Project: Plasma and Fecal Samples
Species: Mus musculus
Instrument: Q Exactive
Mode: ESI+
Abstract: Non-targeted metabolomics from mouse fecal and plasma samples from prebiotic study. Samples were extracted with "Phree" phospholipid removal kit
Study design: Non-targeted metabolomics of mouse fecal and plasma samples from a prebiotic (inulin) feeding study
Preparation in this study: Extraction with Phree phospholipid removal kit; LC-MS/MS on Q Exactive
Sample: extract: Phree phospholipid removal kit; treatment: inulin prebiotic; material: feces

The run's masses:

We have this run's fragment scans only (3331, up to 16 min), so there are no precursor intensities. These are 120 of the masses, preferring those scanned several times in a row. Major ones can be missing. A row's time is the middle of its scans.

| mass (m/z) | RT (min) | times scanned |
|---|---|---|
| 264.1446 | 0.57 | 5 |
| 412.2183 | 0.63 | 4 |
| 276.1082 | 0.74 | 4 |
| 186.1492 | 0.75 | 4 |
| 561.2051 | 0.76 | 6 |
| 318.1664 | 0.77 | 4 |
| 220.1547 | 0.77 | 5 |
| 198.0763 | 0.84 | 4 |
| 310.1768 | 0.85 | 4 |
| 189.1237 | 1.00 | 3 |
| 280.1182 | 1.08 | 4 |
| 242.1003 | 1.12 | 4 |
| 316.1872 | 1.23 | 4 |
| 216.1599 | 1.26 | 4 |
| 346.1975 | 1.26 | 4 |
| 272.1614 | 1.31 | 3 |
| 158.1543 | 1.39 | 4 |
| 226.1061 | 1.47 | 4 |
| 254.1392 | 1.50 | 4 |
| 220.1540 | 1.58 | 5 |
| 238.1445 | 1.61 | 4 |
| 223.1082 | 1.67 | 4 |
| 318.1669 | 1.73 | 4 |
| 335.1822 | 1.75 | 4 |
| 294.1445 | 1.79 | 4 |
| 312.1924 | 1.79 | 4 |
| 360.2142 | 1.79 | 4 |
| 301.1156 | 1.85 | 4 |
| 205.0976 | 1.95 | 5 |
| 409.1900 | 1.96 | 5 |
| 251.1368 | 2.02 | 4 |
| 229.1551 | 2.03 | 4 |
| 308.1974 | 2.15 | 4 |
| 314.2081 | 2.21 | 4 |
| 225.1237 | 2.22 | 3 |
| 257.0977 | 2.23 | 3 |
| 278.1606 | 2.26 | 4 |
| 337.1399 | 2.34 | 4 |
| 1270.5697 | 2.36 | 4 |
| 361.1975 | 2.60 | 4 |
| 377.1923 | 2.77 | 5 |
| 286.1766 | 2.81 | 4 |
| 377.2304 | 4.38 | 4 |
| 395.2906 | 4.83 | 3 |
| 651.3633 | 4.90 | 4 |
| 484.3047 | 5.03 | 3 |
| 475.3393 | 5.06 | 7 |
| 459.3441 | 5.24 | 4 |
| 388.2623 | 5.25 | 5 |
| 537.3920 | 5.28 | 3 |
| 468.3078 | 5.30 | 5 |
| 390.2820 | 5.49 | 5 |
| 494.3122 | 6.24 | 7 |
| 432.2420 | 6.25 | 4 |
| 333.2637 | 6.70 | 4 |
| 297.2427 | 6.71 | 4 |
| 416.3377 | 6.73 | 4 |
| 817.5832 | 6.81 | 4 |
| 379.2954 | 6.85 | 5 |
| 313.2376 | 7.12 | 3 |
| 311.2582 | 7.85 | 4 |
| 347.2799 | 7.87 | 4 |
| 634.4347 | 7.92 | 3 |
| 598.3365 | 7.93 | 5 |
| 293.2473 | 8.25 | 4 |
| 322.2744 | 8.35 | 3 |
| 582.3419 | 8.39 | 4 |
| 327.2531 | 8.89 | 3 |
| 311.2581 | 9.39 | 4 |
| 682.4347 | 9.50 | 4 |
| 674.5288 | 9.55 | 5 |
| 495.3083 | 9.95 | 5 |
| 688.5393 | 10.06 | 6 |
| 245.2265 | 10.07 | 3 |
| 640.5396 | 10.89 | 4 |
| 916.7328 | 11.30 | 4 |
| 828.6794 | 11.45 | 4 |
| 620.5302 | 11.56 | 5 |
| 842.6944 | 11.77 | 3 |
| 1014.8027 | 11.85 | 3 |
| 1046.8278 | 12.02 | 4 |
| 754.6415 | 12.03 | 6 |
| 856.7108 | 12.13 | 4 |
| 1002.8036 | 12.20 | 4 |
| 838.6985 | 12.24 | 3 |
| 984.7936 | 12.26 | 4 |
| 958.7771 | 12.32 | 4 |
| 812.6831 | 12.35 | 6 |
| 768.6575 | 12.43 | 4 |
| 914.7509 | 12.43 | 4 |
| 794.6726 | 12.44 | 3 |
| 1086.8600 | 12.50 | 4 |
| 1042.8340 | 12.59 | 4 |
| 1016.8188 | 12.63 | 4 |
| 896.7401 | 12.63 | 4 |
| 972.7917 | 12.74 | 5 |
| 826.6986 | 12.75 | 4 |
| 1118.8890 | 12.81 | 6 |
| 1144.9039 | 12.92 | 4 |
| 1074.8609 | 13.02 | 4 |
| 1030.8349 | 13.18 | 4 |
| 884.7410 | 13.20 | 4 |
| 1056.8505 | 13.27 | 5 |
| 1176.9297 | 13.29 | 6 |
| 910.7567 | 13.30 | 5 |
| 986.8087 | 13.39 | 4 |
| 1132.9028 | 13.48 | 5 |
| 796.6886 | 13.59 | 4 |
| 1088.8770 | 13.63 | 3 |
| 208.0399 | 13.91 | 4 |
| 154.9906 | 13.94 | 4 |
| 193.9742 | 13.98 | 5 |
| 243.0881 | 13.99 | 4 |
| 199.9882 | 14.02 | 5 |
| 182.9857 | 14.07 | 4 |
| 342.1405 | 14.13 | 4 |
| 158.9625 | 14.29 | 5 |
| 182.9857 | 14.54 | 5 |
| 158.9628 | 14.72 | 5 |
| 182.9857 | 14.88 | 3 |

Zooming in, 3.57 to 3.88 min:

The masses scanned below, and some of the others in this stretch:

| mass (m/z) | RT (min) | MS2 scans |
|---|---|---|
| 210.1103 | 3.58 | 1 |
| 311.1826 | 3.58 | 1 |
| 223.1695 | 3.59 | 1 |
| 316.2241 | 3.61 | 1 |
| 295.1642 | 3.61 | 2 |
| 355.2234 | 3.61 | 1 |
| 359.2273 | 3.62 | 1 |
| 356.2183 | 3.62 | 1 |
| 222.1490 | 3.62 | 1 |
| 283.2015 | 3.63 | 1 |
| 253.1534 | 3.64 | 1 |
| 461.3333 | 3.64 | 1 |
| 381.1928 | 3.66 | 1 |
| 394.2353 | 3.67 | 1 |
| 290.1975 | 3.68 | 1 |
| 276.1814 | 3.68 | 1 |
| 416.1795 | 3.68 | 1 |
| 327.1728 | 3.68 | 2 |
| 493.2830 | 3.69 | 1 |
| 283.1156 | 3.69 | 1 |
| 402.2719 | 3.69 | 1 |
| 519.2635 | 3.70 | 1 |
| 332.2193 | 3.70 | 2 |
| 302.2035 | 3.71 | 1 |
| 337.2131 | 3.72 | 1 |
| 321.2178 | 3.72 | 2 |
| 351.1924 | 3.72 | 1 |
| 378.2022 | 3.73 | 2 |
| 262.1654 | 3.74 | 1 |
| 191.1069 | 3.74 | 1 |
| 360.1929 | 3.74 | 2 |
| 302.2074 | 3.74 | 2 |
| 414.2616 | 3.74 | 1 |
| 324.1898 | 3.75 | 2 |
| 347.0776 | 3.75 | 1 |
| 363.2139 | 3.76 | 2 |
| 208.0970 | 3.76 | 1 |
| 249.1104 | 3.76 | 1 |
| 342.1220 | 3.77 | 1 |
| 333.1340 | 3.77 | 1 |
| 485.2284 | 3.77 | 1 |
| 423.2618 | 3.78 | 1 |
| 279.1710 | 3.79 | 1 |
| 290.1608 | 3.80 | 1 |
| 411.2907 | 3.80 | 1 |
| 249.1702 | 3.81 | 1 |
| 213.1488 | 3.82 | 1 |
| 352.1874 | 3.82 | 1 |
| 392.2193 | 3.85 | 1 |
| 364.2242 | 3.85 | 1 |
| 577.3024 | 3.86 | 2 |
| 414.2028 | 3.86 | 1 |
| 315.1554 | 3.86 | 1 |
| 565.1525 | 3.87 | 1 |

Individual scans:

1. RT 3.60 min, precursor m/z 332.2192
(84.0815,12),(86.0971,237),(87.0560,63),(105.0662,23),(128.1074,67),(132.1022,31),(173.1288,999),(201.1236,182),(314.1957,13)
Likely formula C15H29N3O5 ([M+H]+, ion C15H30N3O5+). Likely class: Carboxylic acids and derivatives.
Peak formulas, by exact mass: 201.1236: C9H17N2O3+; 173.1288: C8H17N2O2+; 128.1074: C7H14NO+; 87.0560: C3H7N2O+; 86.0971: C5H12N+
Ranked candidates for C15H29N3O5 [M+H]+: Ser-Ile-Ile, CCC(C)C(NC(=O)C(NC(=O)C(N)CO)C(C)CC)C(=O)O, p=0.16; Ser-Ile-Leu, CCC(C)C(NC(=O)C(N)CO)C(=O)NC(CC(C)C)C(=O)O, p=0.10; Ser-Leu-Leu, CC(C)CC(NC(=O)C(CC(C)C)NC(=O)C(N)CO)C(=O)O, p=0.04; Ser-Leu-Ile, CCC(C)C(NC(=O)C(CC(C)C)NC(=O)C(N)CO)C(=O)O, p=0.04; none of these, p=0.66

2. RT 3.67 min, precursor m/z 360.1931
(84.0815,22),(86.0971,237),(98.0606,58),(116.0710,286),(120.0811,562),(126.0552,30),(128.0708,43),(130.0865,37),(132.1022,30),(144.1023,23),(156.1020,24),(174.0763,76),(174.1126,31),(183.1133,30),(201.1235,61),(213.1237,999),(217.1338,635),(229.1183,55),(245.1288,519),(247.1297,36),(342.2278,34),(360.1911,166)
Likely Phe-Pro-Pro, NC(Cc1ccccc1)C(=O)N1CCCC1C(=O)N1CCCC1C(=O)O or a close isomer (C19H25N3O4, [M+H]+). Likely class: Polypeptides.
Peak formulas, by exact mass: 360.1911: C19H26N3O4+ precursor; 245.1288: C14H17N2O2+; 229.1183: C10H17N2O4+; 217.1338: C13H17N2O+; 213.1237: C10H17N2O3+; 201.1235: C9H17N2O3+; 174.0763: C7H12NO4+; 128.0708: C6H10NO2+; 120.0811: C8H10N+; 116.0710: C5H10NO2+; 98.0606: C5H8NO+; 86.0971: C5H12N+

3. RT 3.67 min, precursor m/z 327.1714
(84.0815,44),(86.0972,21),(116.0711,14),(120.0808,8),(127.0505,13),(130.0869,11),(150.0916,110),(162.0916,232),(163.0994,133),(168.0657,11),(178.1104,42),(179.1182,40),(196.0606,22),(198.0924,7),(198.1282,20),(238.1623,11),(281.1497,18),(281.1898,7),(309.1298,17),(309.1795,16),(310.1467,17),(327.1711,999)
Candidate ion formulas, none certain: C19H23N2O3+, score 0.90. The first would be C19H22N2O3 as [M+H]+. Under C19H23N2O3+: assigned product ions: 198.1282 C14H16N+, 179.1182 C10H15N2O+, 168.0657 C8H10NO3+, 162.0916 C10H12NO+, 150.0916 C9H12NO+, 130.0869 C6H12NO2+, 127.0505 C5H7N2O2+, 116.0711 C5H10NO2+, 86.0972 C5H12N+, 84.0815 C5H10N+.

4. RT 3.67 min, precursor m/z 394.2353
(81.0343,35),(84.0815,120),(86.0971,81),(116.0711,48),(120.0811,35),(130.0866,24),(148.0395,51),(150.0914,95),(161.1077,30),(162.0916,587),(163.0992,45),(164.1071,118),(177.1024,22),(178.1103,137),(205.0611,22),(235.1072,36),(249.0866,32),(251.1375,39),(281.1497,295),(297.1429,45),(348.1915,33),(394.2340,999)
Ion formula probably C20H32N3O5+.
Peak formulas, by exact mass: 394.2340: C20H32N3O5+ precursor; 348.1915: C18H26N3O4+; 281.1497: C14H21N2O4+; 249.0866: C12H13N2O4+; 235.1072: C12H15N2O3+; 178.1103: C10H14N2O+•; 164.1071: C10H14NO+; 162.0916: C10H12NO+; 161.1077: C10H13N2+; 150.0914: C9H12NO+; 148.0395: C8H6NO2+; 130.0866: C6H12NO2+; 120.0811: C8H10N+; 116.0711: C5H10NO2+; 86.0971: C5H12N+; 84.0815: C5H10N+; 81.0343: C5H5O+

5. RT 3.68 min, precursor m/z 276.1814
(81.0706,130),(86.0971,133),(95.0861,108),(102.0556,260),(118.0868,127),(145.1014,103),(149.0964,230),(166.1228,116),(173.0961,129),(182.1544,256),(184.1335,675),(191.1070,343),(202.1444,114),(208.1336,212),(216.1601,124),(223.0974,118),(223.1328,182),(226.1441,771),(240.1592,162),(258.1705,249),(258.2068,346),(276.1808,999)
Likely formula C13H25NO5 ([M+H]+, ion C13H26NO5+).
Peak formulas, by exact mass: 276.1808: C13H26NO5+ precursor; 258.1705: C13H24NO4+; 240.1592: C13H22NO3+; 226.1441: C12H20NO3+; 223.1328: C13H19O3+; 216.1601: C11H22NO3+; 208.1336: C12H18NO2+; 202.1444: C10H20NO3+; 191.1070: C12H15O2+; 184.1335: C10H18NO2+; 182.1544: C11H20NO+; 173.0961: C12H13O+; 166.1228: C10H16NO+; 149.0964: C10H13O+; 145.1014: C11H13+; 118.0868: C5H12NO2+; 102.0556: C4H8NO2+; 95.0861: C7H11+; 86.0971: C5H12N+; 81.0706: C6H9+

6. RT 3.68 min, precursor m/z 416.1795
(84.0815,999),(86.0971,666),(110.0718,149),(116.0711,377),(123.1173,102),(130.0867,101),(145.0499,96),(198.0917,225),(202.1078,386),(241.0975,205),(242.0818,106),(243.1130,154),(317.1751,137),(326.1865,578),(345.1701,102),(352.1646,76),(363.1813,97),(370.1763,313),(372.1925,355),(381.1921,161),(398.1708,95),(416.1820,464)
Ion formula probably C21H26N3O6+.
Peak formulas, by exact mass: 416.1820: C21H26N3O6+ precursor; 398.1708: C21H24N3O5+; 372.1925: C20H26N3O4+; 370.1763: C20H24N3O4+; 345.1701: C20H25O5+; 326.1865: C19H24N3O2+; 317.1751: C19H25O4+; 243.1130: C14H15N2O2+; 242.0818: C14H12NO3+; 241.0975: C14H13N2O2+; 202.1078: C9H16NO4+; 198.0917: C13H12NO+; 145.0499: C6H9O4+; 130.0867: C6H12NO2+; 123.1173: C9H15+; 116.0711: C5H10NO2+; 110.0718: C5H8N3+; 86.0971: C5H12N+; 84.0815: C5H10N+

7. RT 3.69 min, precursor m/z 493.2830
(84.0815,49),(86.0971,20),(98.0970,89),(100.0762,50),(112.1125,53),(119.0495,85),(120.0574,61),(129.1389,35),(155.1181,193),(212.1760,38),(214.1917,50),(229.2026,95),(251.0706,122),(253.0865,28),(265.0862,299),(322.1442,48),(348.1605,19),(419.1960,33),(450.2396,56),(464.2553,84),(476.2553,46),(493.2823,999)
Tentatively O=C1C2c3cc(ccc3OC2c2ccc(O)cc2)C2CC(O)=NCCCN1CCCCNCCCN2 or a related isomer (C28H36N4O4, [M+H]+). Likely class: 2-arylbenzofuran flavonoids.
Peak formulas, by exact mass: 493.2823: C28H37N4O4+ precursor; 476.2553: C28H34N3O4+; 464.2553: C27H34N3O4+; 450.2396: C26H32N3O4+; 419.1960: C25H27N2O4+; 348.1605: C22H22NO3+; 322.1442: C20H20NO3+; 265.0862: C17H13O3+; 253.0865: C16H13O3+; 251.0706: C16H11O3+; 229.2026: C11H25N4O+; 214.1917: C11H24N3O+; 212.1760: C11H22N3O+; 155.1181: C8H15N2O+; 129.1389: C7H17N2+; 120.0574: C8H8O+•; 119.0495: C8H7O+; 112.1125: C7H14N+; 100.0762: C5H10NO+; 98.0970: C6H12N+; 86.0971: C5H12N+; 84.0815: C5H10N+
Ranked candidates for C28H36N4O4 [M+H]+: O=C1C2c3cc(ccc3OC2c2ccc(O)cc2)C2CC(O)=NCCCN1CCCCNCCCN2, p=0.35; O=C1CC2NCCCNCCCCN(CCCN1)C(=O)C=Cc1ccc(O)c(c1)Oc1ccc2cc1, p=0.12; O=C1CC2NCCCNCCCCN(CCCN1)C(=O)C1c3c(cccc32)OC1c1ccc(O)cc1, p=0.11; O=C1CC2NCCCCNCCCN(CCCN1)C(=O)C1c3cc2ccc3OC1c1ccc(O)cc1, p=0.06; none of these, p=0.36

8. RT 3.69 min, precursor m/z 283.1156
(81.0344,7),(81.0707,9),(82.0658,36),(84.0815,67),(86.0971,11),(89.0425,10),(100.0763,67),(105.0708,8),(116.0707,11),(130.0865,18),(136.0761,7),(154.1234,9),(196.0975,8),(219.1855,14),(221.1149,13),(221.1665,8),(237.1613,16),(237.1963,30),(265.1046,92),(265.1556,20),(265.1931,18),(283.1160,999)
Candidate ion formulas, none certain: C10H23N2O3S2+, score 0.29. Neutral losses: H2O to 265.1046. By mass alone: 136.0761 C8H10NO+, 116.0707 C5H10NO2+, 105.0708 C8H9+, 100.0763 C5H10NO+, 86.0971 C5H12N+, 84.0815 C5H10N+, 82.0658 C5H8N+, 81.0707 C6H9+, 81.0344 C5H5O+.

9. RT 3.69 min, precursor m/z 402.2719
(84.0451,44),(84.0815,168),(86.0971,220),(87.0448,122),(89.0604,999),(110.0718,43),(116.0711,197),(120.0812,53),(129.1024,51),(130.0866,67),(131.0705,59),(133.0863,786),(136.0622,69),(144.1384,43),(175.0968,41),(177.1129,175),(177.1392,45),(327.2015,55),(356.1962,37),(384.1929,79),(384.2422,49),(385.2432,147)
Ion formula probably C17H40NO9+. Likely class: Organooxygen compounds. This scan alone may not settle the call.
Peak formulas, by exact mass: 385.2432: C17H37O9+; 327.2015: C14H31O8+; 177.1129: C8H17O4+; 175.0968: C8H15O4+; 133.0863: C6H13O3+; 131.0705: C6H11O3+; 89.0604: C4H9O2+; 87.0448: C4H7O2+

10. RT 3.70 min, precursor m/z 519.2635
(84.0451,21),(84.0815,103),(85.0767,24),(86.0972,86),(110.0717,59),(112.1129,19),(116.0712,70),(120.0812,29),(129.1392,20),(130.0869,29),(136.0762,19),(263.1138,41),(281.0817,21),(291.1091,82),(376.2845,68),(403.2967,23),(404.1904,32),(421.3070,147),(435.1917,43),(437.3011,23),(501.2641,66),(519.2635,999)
By mass alone: 136.0762 C8H10NO+, 130.0869 C6H12NO2+, 129.1392 C7H17N2+, 120.0812 C8H10N+, 116.0712 C5H10NO2+, 112.1129 C7H14N+, 86.0972 C5H12N+, 85.0767 C4H9N2+, 84.0815 C5H10N+, 84.0451 C4H6NO+.

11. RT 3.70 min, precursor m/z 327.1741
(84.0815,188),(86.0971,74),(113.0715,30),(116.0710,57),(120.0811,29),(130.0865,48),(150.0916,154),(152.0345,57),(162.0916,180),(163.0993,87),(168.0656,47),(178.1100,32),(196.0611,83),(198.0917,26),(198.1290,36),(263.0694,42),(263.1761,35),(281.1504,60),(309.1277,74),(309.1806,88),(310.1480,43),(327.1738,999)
Candidate ion formulas, none certain: C16H27N2O3S+, score 0.65. The first would be C16H26N2O3S as [M+H]+. Under C16H27N2O3S+: fragments: 310.1480 C16H24NO3S+, 263.1761 C15H23N2O2+, 198.1290 C14H16N+, 198.0917 C13H12NO+, 168.0656 C8H10NO3+, 162.0916 C10H12NO+, 152.0345 C7H6NO3+, 150.0916 C9H12NO+, 130.0865 C6H12NO2+, 120.0811 C8H10N+, 116.0710 C5H10NO2+, 113.0715 C5H9N2O+, 86.0971 C5H12N+, 84.0815 C5H10N+. Neutral losses: NH3 to 310.1480.

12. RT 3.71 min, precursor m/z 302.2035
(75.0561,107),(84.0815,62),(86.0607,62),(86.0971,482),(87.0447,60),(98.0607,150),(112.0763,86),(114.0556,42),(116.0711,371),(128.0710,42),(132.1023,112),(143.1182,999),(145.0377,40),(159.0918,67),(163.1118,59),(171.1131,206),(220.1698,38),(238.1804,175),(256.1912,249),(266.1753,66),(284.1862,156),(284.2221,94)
By mass alone: 132.1023 C6H14NO2+, 98.0607 C5H8NO+, 87.0447 C4H7O2+, 86.0971 C5H12N+, 86.0607 C4H8NO+, 84.0815 C5H10N+, 75.0561 C2H7N2O+.

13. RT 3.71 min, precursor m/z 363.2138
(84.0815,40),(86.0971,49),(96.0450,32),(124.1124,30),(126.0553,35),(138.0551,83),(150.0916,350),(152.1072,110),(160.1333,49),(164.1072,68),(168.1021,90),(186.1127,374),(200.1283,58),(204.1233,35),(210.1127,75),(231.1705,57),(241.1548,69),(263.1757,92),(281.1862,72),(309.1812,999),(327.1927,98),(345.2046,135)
Likely formula C16H30N2O7 ([M+H]+, ion C16H31N2O7+).
Peak formulas, by exact mass: 345.2046: C16H29N2O6+; 327.1927: C16H27N2O5+; 309.1812: C16H25N2O4+; 281.1862: C15H25N2O3+; 263.1757: C15H23N2O2+; 241.1548: C12H21N2O3+; 231.1705: C11H23N2O3+; 200.1283: C10H18NO3+; 186.1127: C9H16NO3+; 168.1021: C9H14NO2+; 164.1072: C10H14NO+; 160.1333: C8H18NO2+; 152.1072: C9H14NO+; 150.0916: C9H12NO+; 138.0551: C7H8NO2+; 86.0971: C5H12N+; 84.0815: C5H10N+

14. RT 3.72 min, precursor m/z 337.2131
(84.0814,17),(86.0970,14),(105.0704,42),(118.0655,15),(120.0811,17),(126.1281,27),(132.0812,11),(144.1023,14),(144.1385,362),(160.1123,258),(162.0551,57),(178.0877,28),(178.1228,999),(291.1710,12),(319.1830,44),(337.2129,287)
Likely formula C18H28N2O4 ([M+H]+, ion C18H29N2O4+).
Peak formulas, by exact mass: 337.2129: C18H29N2O4+ precursor; 178.1228: C11H16NO+; 162.0551: C9H8NO2+; 160.1123: C11H14N+; 144.1385: C8H18NO+; 105.0704: C8H9+

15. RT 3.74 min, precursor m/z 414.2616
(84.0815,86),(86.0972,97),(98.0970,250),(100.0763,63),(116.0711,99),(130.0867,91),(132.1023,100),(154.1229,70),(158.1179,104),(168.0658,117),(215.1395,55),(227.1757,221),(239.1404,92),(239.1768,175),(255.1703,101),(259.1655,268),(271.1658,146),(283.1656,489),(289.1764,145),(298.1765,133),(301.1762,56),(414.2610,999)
Candidate ion formulas, none certain: C20H36N3O6+, score 0.20. By mass alone: 132.1023 C6H14NO2+, 130.0867 C6H12NO2+, 116.0711 C5H10NO2+, 100.0763 C5H10NO+, 98.0970 C6H12N+, 86.0972 C5H12N+, 84.0815 C5H10N+.

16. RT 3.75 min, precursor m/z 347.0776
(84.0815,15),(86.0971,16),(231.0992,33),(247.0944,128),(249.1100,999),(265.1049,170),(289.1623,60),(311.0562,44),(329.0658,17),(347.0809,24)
Unassigned.

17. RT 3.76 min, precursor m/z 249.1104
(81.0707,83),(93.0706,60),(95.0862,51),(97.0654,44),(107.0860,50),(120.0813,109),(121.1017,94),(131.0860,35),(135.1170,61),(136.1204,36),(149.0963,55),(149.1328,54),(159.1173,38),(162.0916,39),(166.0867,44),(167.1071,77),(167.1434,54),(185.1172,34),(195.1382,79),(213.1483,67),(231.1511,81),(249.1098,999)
By mass alone: 149.1328 C11H17+, 135.1170 C10H15+, 121.1017 C9H13+, 120.0813 C8H10N+, 107.0860 C8H11+, 97.0654 C6H9O+, 95.0862 C7H11+, 93.0706 C7H9+, 81.0707 C6H9+.

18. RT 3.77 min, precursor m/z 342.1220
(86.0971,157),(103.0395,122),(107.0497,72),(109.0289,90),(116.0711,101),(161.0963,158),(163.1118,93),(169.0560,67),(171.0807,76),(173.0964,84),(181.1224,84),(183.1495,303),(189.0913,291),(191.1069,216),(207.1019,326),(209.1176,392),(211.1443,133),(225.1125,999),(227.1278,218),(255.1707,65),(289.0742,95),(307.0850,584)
Ion formula probably C12H24NO8S+. Some main peaks are unassigned, so the spectrum may be mixed.

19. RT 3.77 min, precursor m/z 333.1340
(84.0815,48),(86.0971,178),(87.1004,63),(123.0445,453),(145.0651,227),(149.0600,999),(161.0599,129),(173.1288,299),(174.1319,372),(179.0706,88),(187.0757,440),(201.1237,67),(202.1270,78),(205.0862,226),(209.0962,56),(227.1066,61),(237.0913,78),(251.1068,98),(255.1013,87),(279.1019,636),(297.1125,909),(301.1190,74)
Candidate ion formulas, none certain: C10H27N2O6P2+, score 0.10. Neutral losses: 2 H2O to 297.1125, 3 H2O to 279.1019, C6H10O4 to 187.0757. By mass alone: 123.0445 C7H7O2+, 86.0971 C5H12N+.

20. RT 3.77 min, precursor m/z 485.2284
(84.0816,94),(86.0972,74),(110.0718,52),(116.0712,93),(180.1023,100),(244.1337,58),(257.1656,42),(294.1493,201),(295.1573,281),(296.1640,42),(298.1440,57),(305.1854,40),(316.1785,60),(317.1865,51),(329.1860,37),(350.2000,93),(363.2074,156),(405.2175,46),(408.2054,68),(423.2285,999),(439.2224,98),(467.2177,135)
Ion formula probably C26H33N2O7+.
Peak formulas, by exact mass: 467.2177: C26H31N2O6+; 439.2224: C25H31N2O5+; 423.2285: C25H31N2O4+; 405.2175: C25H29N2O3+; 363.2074: C23H27N2O2+; 317.1865: C18H25N2O3+; 298.1440: C18H20NO3+; 296.1640: C19H22NO2+; 295.1573: C19H21NO2+•; 294.1493: C19H20NO2+; 257.1656: C16H21N2O+; 244.1337: C15H18NO2+; 180.1023: C10H14NO2+; 116.0712: C5H10NO2+; 86.0972: C5H12N+; 84.0816: C5H10N+

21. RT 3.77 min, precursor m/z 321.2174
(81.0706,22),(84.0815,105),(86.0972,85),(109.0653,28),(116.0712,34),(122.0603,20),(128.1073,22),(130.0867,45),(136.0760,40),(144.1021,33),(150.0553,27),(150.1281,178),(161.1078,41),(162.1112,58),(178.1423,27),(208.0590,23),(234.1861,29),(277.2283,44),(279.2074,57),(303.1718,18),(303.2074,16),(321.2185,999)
Likely formula C18H28N2O3 ([M+H]+, ion C18H29N2O3+).
Peak formulas, by exact mass: 321.2185: C18H29N2O3+ precursor; 303.2074: C18H27N2O2+; 279.2074: C16H27N2O2+; 277.2283: C17H29N2O+; 234.1861: C15H24NO+; 161.1078: C10H13N2+; 150.1281: C10H16N+; 150.0553: C8H8NO2+; 144.1021: C7H14NO2+; 136.0760: C8H10NO+; 130.0867: C6H12NO2+; 128.1073: C7H14NO+; 122.0603: C7H8NO+; 116.0712: C5H10NO2+; 109.0653: C7H9O+; 86.0972: C5H12N+; 84.0815: C5H10N+; 81.0706: C6H9+

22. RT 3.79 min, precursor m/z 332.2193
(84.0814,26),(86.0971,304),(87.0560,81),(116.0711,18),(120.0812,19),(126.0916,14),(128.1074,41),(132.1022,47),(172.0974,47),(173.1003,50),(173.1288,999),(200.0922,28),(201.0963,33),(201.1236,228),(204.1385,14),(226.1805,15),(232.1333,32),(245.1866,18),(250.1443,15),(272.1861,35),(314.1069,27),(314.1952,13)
Likely formula C15H29N3O5 ([M+H]+, ion C15H30N3O5+). Likely class: Carboxylic acids and derivatives.
Peak formulas, by exact mass: 201.1236: C9H17N2O3+; 173.1288: C8H17N2O2+; 172.0974: C8H14NO3+; 132.1022: C6H14NO2+; 128.1074: C7H14NO+; 87.0560: C3H7N2O+; 86.0971: C5H12N+
Ranked candidates for C15H29N3O5 [M+H]+: Ser-Ile-Ile, CCC(C)C(NC(=O)C(NC(=O)C(N)CO)C(C)CC)C(=O)O, p=0.16; Ser-Ile-Leu, CCC(C)C(NC(=O)C(N)CO)C(=O)NC(CC(C)C)C(=O)O, p=0.10; Ser-Leu-Leu, CC(C)CC(NC(=O)C(CC(C)C)NC(=O)C(N)CO)C(=O)O, p=0.04; Ser-Leu-Ile, CCC(C)C(NC(=O)C(CC(C)C)NC(=O)C(N)CO)C(=O)O, p=0.04; none of these, p=0.66

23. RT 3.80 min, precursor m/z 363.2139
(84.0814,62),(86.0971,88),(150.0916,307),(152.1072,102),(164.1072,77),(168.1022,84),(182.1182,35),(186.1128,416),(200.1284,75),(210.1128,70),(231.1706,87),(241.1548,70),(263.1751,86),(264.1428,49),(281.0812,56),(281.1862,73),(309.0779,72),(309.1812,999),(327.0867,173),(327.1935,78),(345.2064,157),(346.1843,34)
Likely formula C16H30N2O7 ([M+H]+, ion C16H31N2O7+).
Peak formulas, by exact mass: 327.1935: C16H27N2O5+; 309.1812: C16H25N2O4+; 281.1862: C15H25N2O3+; 263.1751: C15H23N2O2+; 241.1548: C12H21N2O3+; 231.1706: C11H23N2O3+; 200.1284: C10H18NO3+; 186.1128: C9H16NO3+; 168.1022: C9H14NO2+; 164.1072: C10H14NO+; 152.1072: C9H14NO+; 150.0916: C9H12NO+; 86.0971: C5H12N+; 84.0814: C5H10N+

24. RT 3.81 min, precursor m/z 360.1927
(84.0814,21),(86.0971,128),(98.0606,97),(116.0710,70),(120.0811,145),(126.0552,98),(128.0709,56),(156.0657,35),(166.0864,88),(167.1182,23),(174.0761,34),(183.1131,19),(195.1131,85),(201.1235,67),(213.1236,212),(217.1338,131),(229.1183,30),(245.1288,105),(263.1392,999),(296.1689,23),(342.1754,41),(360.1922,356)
Likely Pro-Pro-Phe, O=C(O)C(Cc1ccccc1)NC(=O)C1CCCN1C(=O)C1CCCN1 or a close isomer (C19H25N3O4, [M+H]+). Likely class: Polypeptides.
Peak formulas, by exact mass: 360.1922: C19H26N3O4+ precursor; 263.1392: C14H19N2O3+; 245.1288: C14H17N2O2+; 217.1338: C13H17N2O+; 213.1236: C10H17N2O3+; 201.1235: C9H17N2O3+; 195.1131: C10H15N2O2+; 166.0864: C9H12NO2+; 128.0709: C6H10NO2+; 126.0552: C6H8NO2+; 120.0811: C8H10N+; 116.0710: C5H10NO2+; 98.0606: C5H8NO+; 86.0971: C5H12N+

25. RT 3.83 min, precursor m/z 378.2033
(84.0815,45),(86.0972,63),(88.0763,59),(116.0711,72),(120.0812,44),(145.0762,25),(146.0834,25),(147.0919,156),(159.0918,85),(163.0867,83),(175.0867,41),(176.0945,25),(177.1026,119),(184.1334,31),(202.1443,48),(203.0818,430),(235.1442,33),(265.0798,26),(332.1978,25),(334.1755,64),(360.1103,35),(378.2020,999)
Ion formula probably C19H28N3O5+. Another ion of the same compound would help confirm this.
Peak formulas, by exact mass: 378.2020: C19H28N3O5+ precursor; 334.1755: C17H24N3O4+; 332.1978: C18H26N3O3+; 235.1442: C13H19N2O2+; 203.0818: C11H11N2O2+; 202.1443: C10H20NO3+; 184.1334: C10H18NO2+; 177.1026: C10H13N2O+; 175.0867: C10H11N2O+; 163.0867: C9H11N2O+; 159.0918: C10H11N2+; 147.0919: C9H11N2+; 145.0762: C9H9N2+; 120.0812: C8H10N+; 116.0711: C5H10NO2+; 88.0763: C4H10NO+; 86.0972: C5H12N+; 84.0815: C5H10N+

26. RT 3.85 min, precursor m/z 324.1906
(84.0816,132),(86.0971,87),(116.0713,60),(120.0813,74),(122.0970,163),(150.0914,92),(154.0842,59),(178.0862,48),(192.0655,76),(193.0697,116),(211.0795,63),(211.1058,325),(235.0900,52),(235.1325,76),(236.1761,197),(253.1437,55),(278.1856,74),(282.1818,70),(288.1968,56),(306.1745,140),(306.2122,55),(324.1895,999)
Neutral losses: CH2O2 to 278.1856. By mass alone: 122.0970 C8H12N+, 120.0813 C8H10N+, 116.0713 C5H10NO2+, 86.0971 C5H12N+, 84.0816 C5H10N+.

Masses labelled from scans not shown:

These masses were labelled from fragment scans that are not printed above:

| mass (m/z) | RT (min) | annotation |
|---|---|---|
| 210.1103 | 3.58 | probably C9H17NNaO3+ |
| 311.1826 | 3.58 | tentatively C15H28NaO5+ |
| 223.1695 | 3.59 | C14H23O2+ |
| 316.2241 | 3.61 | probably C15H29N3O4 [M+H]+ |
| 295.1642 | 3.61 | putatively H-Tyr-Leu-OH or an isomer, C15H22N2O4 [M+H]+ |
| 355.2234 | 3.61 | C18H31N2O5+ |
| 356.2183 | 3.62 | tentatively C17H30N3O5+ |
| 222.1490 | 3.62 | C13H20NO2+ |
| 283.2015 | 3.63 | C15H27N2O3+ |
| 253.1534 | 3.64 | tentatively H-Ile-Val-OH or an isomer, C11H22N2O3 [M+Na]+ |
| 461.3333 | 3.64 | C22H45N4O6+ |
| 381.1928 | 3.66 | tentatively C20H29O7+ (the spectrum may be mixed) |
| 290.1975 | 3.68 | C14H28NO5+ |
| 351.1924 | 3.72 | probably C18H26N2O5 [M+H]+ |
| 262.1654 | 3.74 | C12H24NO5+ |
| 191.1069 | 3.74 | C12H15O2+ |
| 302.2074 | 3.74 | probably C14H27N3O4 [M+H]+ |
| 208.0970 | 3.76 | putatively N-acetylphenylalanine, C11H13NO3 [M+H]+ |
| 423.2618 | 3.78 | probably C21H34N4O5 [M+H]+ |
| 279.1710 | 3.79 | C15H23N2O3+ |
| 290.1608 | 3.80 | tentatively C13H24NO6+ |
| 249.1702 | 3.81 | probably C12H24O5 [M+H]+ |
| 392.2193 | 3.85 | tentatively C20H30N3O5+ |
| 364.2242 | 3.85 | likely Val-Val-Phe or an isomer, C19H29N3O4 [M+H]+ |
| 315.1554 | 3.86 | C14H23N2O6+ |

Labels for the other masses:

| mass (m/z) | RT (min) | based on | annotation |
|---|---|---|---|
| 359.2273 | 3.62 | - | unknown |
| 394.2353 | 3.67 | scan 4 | tentatively C20H32N3O5+ |
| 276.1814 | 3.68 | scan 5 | probably C13H25NO5 [M+H]+ |
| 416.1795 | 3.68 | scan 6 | tentatively C21H26N3O6+ |
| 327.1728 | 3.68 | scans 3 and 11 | unknown |
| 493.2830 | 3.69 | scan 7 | tentatively O=C1C2c3cc(ccc3OC2c2ccc(O)cc2)C2CC(O)=NCCCN1CCCCNCCCN2 or an isomer, C28H36N4O4 [M+H]+ |
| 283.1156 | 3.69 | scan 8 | unknown |
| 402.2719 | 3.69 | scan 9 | tentatively C17H40NO9+ |
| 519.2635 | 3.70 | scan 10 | unknown |
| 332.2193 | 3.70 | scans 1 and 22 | probably C15H29N3O5 [M+H]+ |
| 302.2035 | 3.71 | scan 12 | unknown |
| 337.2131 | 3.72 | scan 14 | probably C18H28N2O4 [M+H]+ |
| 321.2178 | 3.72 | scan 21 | probably C18H28N2O3 [M+H]+ |
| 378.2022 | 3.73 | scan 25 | tentatively C19H28N3O5+ |
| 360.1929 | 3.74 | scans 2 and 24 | likely Phe-Pro-Pro or an isomer, C19H25N3O4 [M+H]+ |
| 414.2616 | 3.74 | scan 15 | unknown |
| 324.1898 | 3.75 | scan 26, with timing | probably [M+Na]+ of the molecule that gives 302.2074 (C14H27N3O4) |
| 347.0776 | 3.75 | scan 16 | unknown |
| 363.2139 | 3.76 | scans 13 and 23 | probably C16H30N2O7 [M+H]+ |
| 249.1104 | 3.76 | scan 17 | unknown |
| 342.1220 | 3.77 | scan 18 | tentatively C12H24NO8S+ (the spectrum may be mixed) |
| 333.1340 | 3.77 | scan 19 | unknown |
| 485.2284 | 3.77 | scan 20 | tentatively C26H33N2O7+ |
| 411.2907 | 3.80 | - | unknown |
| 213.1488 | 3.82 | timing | probably [M+H-2H2O]+ of the molecule that gives 249.1702 (C12H24O5) |
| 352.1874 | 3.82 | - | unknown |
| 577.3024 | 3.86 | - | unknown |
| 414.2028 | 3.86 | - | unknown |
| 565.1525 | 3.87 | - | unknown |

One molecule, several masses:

- At 3.74 min, 2 masses probably come from one molecule, C14H27N3O4: 302.2074 [M+H]+ and 324.1898 [M+Na]+.
- At 3.81 min, 2 masses probably come from one molecule, C12H24O5: 249.1702 [M+H]+ and 213.1488 [M+H-2H2O]+.